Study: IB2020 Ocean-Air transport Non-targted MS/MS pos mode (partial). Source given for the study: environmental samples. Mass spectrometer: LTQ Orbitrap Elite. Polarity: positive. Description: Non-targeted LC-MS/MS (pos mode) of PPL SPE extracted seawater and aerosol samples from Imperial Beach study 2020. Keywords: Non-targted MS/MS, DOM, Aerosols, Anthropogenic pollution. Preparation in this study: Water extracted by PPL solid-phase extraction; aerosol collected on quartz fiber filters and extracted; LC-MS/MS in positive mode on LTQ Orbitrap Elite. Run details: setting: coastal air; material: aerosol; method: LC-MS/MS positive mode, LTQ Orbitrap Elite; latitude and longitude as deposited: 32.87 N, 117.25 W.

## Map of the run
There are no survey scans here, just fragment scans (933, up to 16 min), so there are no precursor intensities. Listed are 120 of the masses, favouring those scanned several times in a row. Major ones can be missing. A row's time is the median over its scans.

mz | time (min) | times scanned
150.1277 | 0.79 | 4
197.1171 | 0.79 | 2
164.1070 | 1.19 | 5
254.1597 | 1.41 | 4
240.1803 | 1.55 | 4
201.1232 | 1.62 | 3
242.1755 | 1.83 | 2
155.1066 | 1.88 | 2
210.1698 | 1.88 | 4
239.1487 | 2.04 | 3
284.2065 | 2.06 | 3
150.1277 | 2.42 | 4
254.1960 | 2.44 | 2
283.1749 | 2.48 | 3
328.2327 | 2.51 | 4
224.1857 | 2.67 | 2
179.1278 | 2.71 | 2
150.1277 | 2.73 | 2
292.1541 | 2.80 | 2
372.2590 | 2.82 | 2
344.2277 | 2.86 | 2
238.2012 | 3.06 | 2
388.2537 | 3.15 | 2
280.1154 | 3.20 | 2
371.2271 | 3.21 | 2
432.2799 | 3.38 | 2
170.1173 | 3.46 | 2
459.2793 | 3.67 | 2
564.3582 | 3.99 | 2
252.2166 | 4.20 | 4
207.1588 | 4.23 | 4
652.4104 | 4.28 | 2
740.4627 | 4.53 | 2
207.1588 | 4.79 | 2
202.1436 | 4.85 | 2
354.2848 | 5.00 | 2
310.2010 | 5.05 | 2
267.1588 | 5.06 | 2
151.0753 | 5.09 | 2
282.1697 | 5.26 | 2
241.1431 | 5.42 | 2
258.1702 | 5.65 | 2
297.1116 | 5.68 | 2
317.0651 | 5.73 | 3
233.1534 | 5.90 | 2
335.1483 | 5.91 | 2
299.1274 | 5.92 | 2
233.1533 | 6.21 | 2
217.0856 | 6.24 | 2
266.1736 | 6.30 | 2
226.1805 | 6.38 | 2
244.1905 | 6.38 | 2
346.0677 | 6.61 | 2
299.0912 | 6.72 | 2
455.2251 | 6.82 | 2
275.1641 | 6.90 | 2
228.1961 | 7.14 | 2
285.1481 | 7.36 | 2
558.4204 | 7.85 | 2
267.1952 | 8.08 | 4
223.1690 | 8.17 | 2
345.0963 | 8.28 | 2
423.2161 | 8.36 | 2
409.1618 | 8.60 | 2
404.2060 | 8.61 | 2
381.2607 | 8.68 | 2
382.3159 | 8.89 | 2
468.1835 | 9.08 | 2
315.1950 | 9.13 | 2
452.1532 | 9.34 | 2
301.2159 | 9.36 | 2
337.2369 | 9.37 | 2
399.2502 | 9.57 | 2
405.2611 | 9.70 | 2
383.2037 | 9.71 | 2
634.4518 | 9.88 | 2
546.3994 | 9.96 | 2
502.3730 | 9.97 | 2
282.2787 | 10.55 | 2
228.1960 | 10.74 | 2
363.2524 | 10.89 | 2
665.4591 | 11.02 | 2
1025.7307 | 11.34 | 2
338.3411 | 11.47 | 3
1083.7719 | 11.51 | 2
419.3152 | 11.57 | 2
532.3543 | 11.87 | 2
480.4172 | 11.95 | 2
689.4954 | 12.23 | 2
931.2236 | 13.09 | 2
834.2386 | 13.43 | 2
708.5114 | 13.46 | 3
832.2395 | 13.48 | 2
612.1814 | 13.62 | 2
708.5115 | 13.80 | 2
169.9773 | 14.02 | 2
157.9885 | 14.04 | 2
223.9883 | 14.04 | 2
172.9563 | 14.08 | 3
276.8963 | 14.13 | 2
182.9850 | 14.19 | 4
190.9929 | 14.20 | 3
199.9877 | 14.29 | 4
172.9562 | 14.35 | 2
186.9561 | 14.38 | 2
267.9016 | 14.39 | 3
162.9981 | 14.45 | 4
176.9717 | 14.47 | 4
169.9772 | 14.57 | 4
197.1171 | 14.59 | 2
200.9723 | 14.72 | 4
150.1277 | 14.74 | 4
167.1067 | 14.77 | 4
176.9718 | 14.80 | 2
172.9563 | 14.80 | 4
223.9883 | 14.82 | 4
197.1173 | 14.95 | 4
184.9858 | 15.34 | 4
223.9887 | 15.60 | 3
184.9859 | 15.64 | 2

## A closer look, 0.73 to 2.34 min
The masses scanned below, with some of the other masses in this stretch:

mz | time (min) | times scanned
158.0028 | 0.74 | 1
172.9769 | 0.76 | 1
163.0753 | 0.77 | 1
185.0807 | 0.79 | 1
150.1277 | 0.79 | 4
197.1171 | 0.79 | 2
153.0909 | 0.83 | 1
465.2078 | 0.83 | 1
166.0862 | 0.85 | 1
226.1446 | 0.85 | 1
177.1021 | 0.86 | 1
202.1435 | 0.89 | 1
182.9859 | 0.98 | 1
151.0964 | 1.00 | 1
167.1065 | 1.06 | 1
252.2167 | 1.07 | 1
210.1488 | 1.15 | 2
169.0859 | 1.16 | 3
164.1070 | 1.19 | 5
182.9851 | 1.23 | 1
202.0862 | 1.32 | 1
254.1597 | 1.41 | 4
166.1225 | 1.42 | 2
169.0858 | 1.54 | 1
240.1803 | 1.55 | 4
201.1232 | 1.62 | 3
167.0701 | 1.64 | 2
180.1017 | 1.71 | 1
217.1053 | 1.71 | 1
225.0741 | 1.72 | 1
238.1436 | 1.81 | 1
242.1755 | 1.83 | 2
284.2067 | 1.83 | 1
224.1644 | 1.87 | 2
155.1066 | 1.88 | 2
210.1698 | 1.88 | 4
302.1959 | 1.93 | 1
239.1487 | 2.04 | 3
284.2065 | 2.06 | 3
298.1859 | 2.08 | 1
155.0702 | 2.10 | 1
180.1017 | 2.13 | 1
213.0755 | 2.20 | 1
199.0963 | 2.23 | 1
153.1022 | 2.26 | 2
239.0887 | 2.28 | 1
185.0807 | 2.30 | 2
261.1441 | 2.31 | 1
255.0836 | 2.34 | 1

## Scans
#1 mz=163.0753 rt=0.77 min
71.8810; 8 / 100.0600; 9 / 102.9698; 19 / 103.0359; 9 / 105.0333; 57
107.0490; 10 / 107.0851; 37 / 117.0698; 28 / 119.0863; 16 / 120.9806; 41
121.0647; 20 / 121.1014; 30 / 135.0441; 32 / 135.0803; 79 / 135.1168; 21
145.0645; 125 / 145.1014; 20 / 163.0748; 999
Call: Composition C10H11O2+; not identified further.
Candidates for C10H10O2 [M+H]+, with the chance of each:
Allyl benzoate, C=CCOC(=O)c1ccccc1 (0.34)
Benzoylacetone, CC(=O)CC(=O)c1ccccc1 (0.17)
none of these (0.49)
Annotated peaks:
105.0333: C7H5O+
107.0490: C7H7O+
107.0851: C8H11+
117.0698: C9H9+
119.0863: C9H11+
121.0647: C8H9O+
135.0441: C8H7O2+
135.0803: C9H11O+
145.0645: C10H9O+
163.0748: precursor

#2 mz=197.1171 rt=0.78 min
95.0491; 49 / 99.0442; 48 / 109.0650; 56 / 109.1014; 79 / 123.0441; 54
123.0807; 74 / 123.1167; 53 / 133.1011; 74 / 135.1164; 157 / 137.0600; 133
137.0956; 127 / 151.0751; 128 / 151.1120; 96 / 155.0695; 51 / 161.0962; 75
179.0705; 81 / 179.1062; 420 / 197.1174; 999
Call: Composition C11H17O3+; not identified further.
Annotated peaks:
95.0491: C6H7O+
99.0442: C5H7O2+
109.0650: C7H9O+
109.1014: C8H13+
123.0441: C7H7O2+
123.0807: C8H11O+
123.1167: C9H15+
133.1011: C10H13+
135.1164: C10H15+
137.0600: C8H9O2+
137.0956: C9H13O+
151.0751: C9H11O2+
151.1120: C10H15O+
155.0695: C8H11O3+
161.0962: C11H13O+
179.1062: C11H15O2+
197.1174: precursor

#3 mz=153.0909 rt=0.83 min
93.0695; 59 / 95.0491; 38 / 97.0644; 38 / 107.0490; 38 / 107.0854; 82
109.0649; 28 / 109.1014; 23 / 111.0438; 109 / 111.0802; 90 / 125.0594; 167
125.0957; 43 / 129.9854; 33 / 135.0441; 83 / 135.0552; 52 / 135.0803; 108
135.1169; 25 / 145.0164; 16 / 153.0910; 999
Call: Composition C9H13O2+; not identified further.
Annotated peaks:
93.0695: C7H9+
95.0491: C6H7O+
97.0644: C6H9O+
107.0490: C7H7O+
107.0854: C8H11+
109.0649: C7H9O+
109.1014: C8H13+
111.0438: C6H7O2+
111.0802: C7H11O+
125.0594: C7H9O2+
125.0957: C8H13O+
135.0803: C9H11O+
153.0910: precursor

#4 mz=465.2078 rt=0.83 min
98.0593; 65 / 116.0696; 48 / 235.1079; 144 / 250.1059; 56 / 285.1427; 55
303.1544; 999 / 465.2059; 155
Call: Tentatively COC1=C(NC(CCC(N)=O)COC2OC(CO)C(O)C(O)C2O)CC(O)(CO)CC1=O or a related isomer (C19H32N2O11, [M+H]+).
Candidates for C19H32N2O11 [M+H]+, with the chance of each:
COC1=C(NC(CCC(N)=O)COC2OC(CO)C(O)C(O)C2O)CC(O)(CO)CC1=O (0.38)
COC1=C(NC(CCC(N)=O)COC2C(CO)OC(O)C(O)C2O)CC(O)(CO)CC1=O (0.18)
COC1=C(NC(CO)CCC(N)=O)CC(CO)(OC2C(CO)OC(O)C(O)C2O)CC1=O (0.03)
none of these (0.41)
Annotated peaks:
98.0593: C5H8NO+
116.0696: C5H10NO2+
235.1079: C12H15N2O3+
303.1544: C13H23N2O6+
465.2059: precursor

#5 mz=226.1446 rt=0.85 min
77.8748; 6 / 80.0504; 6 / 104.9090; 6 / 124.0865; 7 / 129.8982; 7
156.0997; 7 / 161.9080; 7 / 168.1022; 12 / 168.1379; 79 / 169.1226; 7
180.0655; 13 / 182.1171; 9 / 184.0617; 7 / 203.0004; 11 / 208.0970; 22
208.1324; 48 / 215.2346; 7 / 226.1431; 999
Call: By mass alone: 168.1379 C10H18NO+. Formula: undetermined. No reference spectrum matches.

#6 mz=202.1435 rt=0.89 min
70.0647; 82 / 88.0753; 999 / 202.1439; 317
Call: Tentative formulas, best first: C10H20NO3+ 0.95. If right, neutral C10H19NO3, [M+H]+. Under C10H20NO3+: assigned product ions: 88.0753 C4H10NO+, 70.0647 C4H8N+. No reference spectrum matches.

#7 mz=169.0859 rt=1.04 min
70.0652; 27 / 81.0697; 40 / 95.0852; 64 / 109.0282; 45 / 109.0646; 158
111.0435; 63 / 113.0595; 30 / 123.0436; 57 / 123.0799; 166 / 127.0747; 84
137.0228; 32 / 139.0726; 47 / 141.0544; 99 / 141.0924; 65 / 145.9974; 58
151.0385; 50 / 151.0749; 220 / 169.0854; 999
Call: Best formula C9H12O3 as [M+H]+; not identified further.
Annotated peaks:
81.0697: C6H9+
95.0852: C7H11+
109.0282: C6H5O2+
109.0646: C7H9O+
111.0435: C6H7O2+
113.0595: C6H9O2+
123.0436: C7H7O2+
123.0799: C8H11O+
127.0747: C7H11O2+
141.0544: C7H9O3+
151.0749: C9H11O2+
169.0854: precursor

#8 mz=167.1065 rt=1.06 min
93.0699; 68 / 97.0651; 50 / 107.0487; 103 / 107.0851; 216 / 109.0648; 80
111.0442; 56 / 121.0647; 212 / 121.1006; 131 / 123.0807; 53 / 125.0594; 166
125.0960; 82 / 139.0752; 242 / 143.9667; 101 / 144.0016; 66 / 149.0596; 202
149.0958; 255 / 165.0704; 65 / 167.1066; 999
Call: Composition C10H15O2+; not identified further.
Annotated peaks:
93.0699: C7H9+
97.0651: C6H9O+
107.0487: C7H7O+
107.0851: C8H11+
109.0648: C7H9O+
111.0442: C6H7O2+
121.0647: C8H9O+
121.1006: C9H13+
123.0807: C8H11O+
125.0594: C7H9O2+
125.0960: C8H13O+
139.0752: C8H11O2+
149.0958: C10H13O+
167.1066: precursor

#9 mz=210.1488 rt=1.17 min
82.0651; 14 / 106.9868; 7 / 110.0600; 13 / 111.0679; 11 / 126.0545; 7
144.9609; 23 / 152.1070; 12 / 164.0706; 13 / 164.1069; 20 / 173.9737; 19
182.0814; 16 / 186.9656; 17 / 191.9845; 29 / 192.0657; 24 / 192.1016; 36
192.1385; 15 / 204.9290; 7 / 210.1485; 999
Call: Tentative composition C12H20NO2+. Another ion of the same compound would help confirm this.

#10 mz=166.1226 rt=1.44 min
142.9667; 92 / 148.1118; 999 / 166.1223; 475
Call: Composition C10H16NO+; not identified further.
Annotated peaks:
148.1118: C10H14N+
166.1223: precursor

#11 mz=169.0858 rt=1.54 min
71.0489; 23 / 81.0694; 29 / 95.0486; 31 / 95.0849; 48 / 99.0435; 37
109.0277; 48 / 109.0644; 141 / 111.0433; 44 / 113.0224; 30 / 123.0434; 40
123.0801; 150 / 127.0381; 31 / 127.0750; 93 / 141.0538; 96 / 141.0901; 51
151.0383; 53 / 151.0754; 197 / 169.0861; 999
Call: Ion C9H13O3+, likely [M+H]+ of C9H12O3; structure open.
Candidates for C9H12O3 [M+H]+, with the chance of each:
3-methyl-2-(3-oxobutyl)-2H-furan-5-one, CC(=O)CCC1OC(=O)C=C1C (0.11)
3,5-dimethyl-5-(2-oxopropyl)furan-2-one, CC(=O)CC1(C)C=C(C)C(=O)O1 (0.04)
8-oxaspiro[4.5]decane-7,9-dione, O=C1CC2(CCCC2)CC(=O)O1 (0.03)
none of these (0.82)
Annotated peaks:
71.0489: C4H7O+
81.0694: C6H9+
95.0486: C6H7O+
95.0849: C7H11+
99.0435: C5H7O2+
109.0277: C6H5O2+
109.0644: C7H9O+
111.0433: C6H7O2+
113.0224: C5H5O3+
123.0434: C7H7O2+
123.0801: C8H11O+
127.0381: C6H7O3+
127.0750: C7H11O2+
141.0538: C7H9O3+
141.0901: C8H13O2+
151.0754: C9H11O2+
169.0861: precursor

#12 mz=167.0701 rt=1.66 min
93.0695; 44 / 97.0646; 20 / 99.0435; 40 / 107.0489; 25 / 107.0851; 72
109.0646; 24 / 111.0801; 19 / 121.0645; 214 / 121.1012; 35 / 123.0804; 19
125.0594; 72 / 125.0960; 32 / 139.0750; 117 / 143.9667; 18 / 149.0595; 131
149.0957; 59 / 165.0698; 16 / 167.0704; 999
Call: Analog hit: 3,4-dihydroxyphenylglycol | OCC(O)c1ccc(O)c(O)c1 | [M+H-H2O]+ | delta +14.0157 | +CH2. (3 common, 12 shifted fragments) That gives C9H11O3+. Reads as one more CH2 (methylated form or homolog). The link is tentative.
Annotated peaks:
93.0695: C7H9+
97.0646: C6H9O+
107.0489: C7H7O+
109.0646: C7H9O+
111.0801: C7H11O+
121.0645: C8H9O+
125.0594: C7H9O2+
139.0750: C8H11O2+
149.0595: C9H9O2+
167.0704: precursor

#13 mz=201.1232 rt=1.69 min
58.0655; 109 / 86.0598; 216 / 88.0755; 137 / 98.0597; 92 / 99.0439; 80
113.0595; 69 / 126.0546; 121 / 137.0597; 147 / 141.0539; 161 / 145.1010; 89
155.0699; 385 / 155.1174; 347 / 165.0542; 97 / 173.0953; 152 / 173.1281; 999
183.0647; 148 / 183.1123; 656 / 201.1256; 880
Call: Composition C9H17N2O3+; not identified further.
Annotated peaks:
58.0655: C3H8N+
86.0598: C4H8NO+
88.0755: C4H10NO+
98.0597: C5H8NO+
99.0439: C5H7O2+
113.0595: C6H9O2+
126.0546: C6H8NO2+
137.0597: C8H9O2+
141.0539: C7H9O3+
155.0699: C8H11O3+
155.1174: C8H15N2O+
173.1281: C8H17N2O2+
183.1123: C9H15N2O2+

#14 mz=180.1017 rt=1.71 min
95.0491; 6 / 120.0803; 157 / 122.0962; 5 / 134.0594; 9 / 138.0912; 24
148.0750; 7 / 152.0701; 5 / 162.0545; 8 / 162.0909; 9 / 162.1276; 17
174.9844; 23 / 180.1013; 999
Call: Composition C10H14NO2+; not identified further.
Annotated peaks:
120.0803: C8H10N+
134.0594: C8H8NO+
138.0912: C8H12NO+
148.0750: C9H10NO+
162.0909: C10H12NO+
180.1013: precursor

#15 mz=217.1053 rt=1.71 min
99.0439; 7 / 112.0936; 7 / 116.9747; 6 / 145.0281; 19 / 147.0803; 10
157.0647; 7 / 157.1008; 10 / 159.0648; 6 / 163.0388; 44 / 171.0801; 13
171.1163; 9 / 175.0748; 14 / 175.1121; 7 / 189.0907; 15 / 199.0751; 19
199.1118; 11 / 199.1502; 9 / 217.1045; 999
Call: By mass alone: 171.1163 C13H15+, 159.0648 C7H11O4+, 157.1008 C12H13+, 99.0439 C5H7O2+. Formula: undetermined. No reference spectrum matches.

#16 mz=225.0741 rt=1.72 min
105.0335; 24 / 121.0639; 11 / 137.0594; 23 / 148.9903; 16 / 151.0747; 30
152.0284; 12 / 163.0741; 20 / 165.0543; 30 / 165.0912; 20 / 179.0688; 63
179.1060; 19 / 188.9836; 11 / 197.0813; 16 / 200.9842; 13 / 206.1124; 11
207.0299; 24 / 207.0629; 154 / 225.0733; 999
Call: Ion C9H14NaO5+, likely [M+Na]+ of C9H14O5; structure open.
Annotated peaks:
105.0335: C7H5O+
121.0639: C8H9O+
137.0594: C8H9O2+
151.0747: C9H11O2+
165.0543: C9H9O3+
207.0629: C9H12NaO4+
225.0733: precursor

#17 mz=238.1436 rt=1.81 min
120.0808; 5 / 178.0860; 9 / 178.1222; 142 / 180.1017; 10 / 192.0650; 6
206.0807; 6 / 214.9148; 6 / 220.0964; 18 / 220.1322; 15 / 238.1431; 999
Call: Ion C13H20NO3+, likely [M+H]+ of C13H19NO3; structure open.
Annotated peaks:
178.0860: C10H12NO2+
178.1222: C11H16NO+
180.1017: C10H14NO2+
220.1322: C13H18NO2+
238.1431: precursor

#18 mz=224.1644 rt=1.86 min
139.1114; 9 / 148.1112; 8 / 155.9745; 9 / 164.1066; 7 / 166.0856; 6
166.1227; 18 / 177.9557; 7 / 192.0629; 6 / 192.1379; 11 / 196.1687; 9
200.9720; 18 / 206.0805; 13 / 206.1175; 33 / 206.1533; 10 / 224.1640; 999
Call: Tentative composition C13H22NO2+.

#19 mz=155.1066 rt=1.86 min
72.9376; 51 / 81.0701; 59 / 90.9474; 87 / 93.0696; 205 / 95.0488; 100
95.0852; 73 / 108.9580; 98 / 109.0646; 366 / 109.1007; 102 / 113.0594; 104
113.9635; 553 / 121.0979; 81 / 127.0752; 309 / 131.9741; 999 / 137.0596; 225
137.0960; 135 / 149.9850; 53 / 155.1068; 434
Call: Composition C9H15O2+; not identified further.

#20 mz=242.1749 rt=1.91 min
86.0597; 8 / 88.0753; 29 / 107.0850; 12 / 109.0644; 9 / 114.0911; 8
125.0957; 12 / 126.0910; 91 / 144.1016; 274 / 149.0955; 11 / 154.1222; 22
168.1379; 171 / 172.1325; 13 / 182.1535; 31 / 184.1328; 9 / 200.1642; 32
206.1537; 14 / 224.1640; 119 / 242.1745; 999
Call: Ion C13H24NO3+, likely [M+H]+ of C13H23NO3; structure open.
Annotated peaks:
88.0753: C4H10NO+
107.0850: C8H11+
125.0957: C8H13O+
126.0910: C7H12NO+
144.1016: C7H14NO2+
149.0955: C10H13O+
154.1222: C9H16NO+
168.1379: C10H18NO+
172.1325: C9H18NO2+
182.1535: C11H20NO+
200.1642: C11H22NO2+
206.1537: C13H20NO+
224.1640: C13H22NO2+
242.1745: precursor

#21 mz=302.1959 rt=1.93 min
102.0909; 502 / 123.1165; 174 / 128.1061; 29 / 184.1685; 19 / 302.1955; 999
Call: Ion C15H28NO5+, likely [M+H]+ of C15H27NO5; structure open.
Candidates for C15H27NO5 [M+H]+, with the chance of each:
CC1(C)CC(OC(=O)CCC(=O)O)CC(C)(C)N1CCO (0.62)
CC1(C)CC(O)CC(C)(C)N1CCOC(=O)CCC(=O)O (0.05)
CCON1C(C)(C)CC(OC(=O)CCC(=O)O)CC1(C)C (0.04)
CC(O)N1C(C)(C)CC(OC(=O)CCC(=O)O)CC1(C)C (0.03)
none of these (0.26)
Annotated peaks:
102.0909: C5H12NO+
123.1165: C9H15+
128.1061: C7H14NO+
302.1955: precursor

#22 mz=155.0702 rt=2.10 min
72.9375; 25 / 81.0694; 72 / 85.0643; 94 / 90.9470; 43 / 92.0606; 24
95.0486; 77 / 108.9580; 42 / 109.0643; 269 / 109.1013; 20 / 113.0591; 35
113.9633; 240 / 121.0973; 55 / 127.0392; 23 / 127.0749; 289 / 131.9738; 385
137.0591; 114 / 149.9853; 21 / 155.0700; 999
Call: Composition C8H11O3+; not identified further.
Annotated peaks:
81.0694: C6H9+
85.0643: C5H9O+
95.0486: C6H7O+
109.0643: C7H9O+
113.0591: C6H9O2+
127.0392: C6H7O3+
127.0749: C7H11O2+
137.0591: C8H9O2+
155.0700: precursor

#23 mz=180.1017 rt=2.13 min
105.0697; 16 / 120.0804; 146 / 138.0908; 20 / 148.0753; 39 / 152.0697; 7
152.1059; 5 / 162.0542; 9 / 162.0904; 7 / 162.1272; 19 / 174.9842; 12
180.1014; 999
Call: Composition C10H14NO2+; not identified further.
Annotated peaks:
105.0697: C8H9+
120.0804: C8H10N+
138.0908: C8H12NO+
148.0753: C9H10NO+
152.0697: C8H10NO2+
162.0904: C10H12NO+
180.1014: precursor

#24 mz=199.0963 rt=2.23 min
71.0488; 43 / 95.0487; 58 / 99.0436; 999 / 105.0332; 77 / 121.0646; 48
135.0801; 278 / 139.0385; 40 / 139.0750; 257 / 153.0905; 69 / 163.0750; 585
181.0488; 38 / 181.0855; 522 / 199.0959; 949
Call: Ion C10H15O4+, likely [M+H]+ of C10H14O4; structure open.
Candidates for C10H14O4 [M+H]+, with the chance of each:
1-(2-methyl-5-oxooxolan-2-yl)pentane-1,4-dione, CC(=O)CCC(=O)C1(C)CCC(=O)O1 (0.20)
none of these (0.80)
Annotated peaks:
71.0488: C4H7O+
95.0487: C6H7O+
99.0436: C5H7O2+
105.0332: C7H5O+
121.0646: C8H9O+
135.0801: C9H11O+
139.0750: C8H11O2+
153.0905: C9H13O2+
163.0750: C10H11O2+
181.0855: C10H13O3+
199.0959: precursor

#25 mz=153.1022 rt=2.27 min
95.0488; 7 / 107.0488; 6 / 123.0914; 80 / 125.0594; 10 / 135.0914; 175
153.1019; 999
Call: Composition C8H13N2O+; not identified further.
Candidates for C8H12N2O [M+H]+, with the chance of each:
2-(3,6-dimethylpyrazin-2-yl)ethanol, Cc1cnc(C)c(CCO)n1 (0.12)
Cc1cnc(CCO)c(C)n1 (in silico) (0.04)
none of these (0.84)
Annotated peaks:
123.0914: C7H11N2+
135.0914: C8H11N2+
153.1019: precursor

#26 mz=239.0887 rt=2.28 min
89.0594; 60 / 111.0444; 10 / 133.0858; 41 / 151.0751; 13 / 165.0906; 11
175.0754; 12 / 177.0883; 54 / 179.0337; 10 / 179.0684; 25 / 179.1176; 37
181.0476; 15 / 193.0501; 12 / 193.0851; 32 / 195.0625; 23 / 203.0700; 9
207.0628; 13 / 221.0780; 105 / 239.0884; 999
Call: Ion C10H16NaO5+, likely [M+Na]+ of C10H16O5; structure open.
Annotated peaks:
89.0594: C4H9O2+
111.0444: C6H7O2+
133.0858: C6H13O3+
151.0751: C9H11O2+
165.0906: C10H13O2+
177.0883: C9H14NaO2+
179.0684: C8H12NaO3+
181.0476: C7H10NaO4+
195.0625: C8H12NaO4+
207.0628: C9H12NaO4+
221.0780: C10H14NaO4+
239.0884: precursor

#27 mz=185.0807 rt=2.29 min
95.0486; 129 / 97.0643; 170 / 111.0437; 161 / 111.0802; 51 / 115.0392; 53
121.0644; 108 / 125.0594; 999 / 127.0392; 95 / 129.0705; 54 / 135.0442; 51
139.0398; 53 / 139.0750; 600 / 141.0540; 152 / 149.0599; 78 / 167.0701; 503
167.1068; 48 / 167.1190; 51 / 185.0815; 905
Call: Ion C9H13O4+, likely [M+H]+ of C9H12O4; structure open.
Annotated peaks:
95.0486: C6H7O+
97.0643: C6H9O+
111.0437: C6H7O2+
111.0802: C7H11O+
115.0392: C5H7O3+
121.0644: C8H9O+
125.0594: C7H9O2+
127.0392: C6H7O3+
135.0442: C8H7O2+
139.0750: C8H11O2+
141.0540: C7H9O3+
149.0599: C9H9O2+
167.0701: C9H11O3+
185.0815: precursor

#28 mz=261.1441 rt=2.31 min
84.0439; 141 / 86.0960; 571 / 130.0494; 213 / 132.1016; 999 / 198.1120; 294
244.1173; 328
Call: Neutral formula C11H20N2O5 ([M+H]+); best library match gamma-Glutamylleucine, SMILES CC(C)CC(NC(=O)CCC(N)C(=O)O)C(=O)O. Isomers are not excluded.
Annotated peaks:
84.0439: C4H6NO+
86.0960: C5H12N+
130.0494: C5H8NO3+
132.1016: C6H14NO2+
198.1120: C10H16NO3+
244.1173: C11H18NO5+

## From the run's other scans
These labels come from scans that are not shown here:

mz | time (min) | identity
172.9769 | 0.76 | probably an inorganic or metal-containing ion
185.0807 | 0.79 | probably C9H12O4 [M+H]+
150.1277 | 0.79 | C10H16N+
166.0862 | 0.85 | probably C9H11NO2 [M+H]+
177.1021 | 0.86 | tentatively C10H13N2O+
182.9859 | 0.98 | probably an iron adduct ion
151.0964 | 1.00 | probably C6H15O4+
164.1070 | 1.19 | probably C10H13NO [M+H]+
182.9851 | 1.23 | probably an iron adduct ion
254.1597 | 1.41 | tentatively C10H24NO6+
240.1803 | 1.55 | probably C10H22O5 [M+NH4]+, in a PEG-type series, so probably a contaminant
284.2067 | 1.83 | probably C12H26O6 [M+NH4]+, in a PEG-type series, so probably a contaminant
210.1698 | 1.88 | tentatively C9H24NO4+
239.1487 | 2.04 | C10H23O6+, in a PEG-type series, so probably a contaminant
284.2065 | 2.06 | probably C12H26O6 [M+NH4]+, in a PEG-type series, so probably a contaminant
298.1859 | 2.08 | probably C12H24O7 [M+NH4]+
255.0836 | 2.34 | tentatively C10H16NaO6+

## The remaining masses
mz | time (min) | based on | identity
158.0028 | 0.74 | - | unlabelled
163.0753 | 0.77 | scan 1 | C10H11O2+
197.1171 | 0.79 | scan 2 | C11H17O3+
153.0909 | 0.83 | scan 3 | C9H13O2+
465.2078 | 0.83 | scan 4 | tentatively COC1=C(NC(CCC(N)=O)COC2OC(CO)C(O)C(O)C2O)CC(O)(CO)CC1=O or an isomer, C19H32N2O11 [M+H]+
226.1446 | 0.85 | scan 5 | unlabelled
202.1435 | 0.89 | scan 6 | unlabelled
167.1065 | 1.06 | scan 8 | C10H15O2+
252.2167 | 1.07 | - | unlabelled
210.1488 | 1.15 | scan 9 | tentatively C12H20NO2+
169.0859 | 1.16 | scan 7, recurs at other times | probably C9H12O3 [M+H]+ (perhaps background, or a peak's tail)
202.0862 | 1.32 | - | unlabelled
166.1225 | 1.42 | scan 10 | C10H16NO+
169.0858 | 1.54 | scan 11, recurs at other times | probably C9H12O3 [M+H]+ (perhaps background, or a peak's tail)
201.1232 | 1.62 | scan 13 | C9H17N2O3+
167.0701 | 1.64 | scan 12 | C9H11O3+
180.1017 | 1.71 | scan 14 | C10H14NO2+
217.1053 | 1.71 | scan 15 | unlabelled
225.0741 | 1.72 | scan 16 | probably C9H14O5 [M+Na]+
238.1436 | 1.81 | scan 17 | probably C13H19NO3 [M+H]+
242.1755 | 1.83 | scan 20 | probably C13H23NO3 [M+H]+
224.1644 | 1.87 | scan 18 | tentatively C13H22NO2+
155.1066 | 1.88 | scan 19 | probably C9H15O2+
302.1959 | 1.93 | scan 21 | probably C15H27NO5 [M+H]+
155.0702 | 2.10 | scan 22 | C8H11O3+
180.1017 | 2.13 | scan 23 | C10H14NO2+
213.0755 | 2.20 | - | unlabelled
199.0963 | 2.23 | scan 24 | probably C10H14O4 [M+H]+
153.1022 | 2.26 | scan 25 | C8H13N2O+
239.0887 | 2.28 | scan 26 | probably C10H16O5 [M+Na]+
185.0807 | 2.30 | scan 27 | probably C9H12O4 [M+H]+
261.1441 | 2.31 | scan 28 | putatively gamma-Glutamylleucine or an isomer, C11H20N2O5 [M+H]+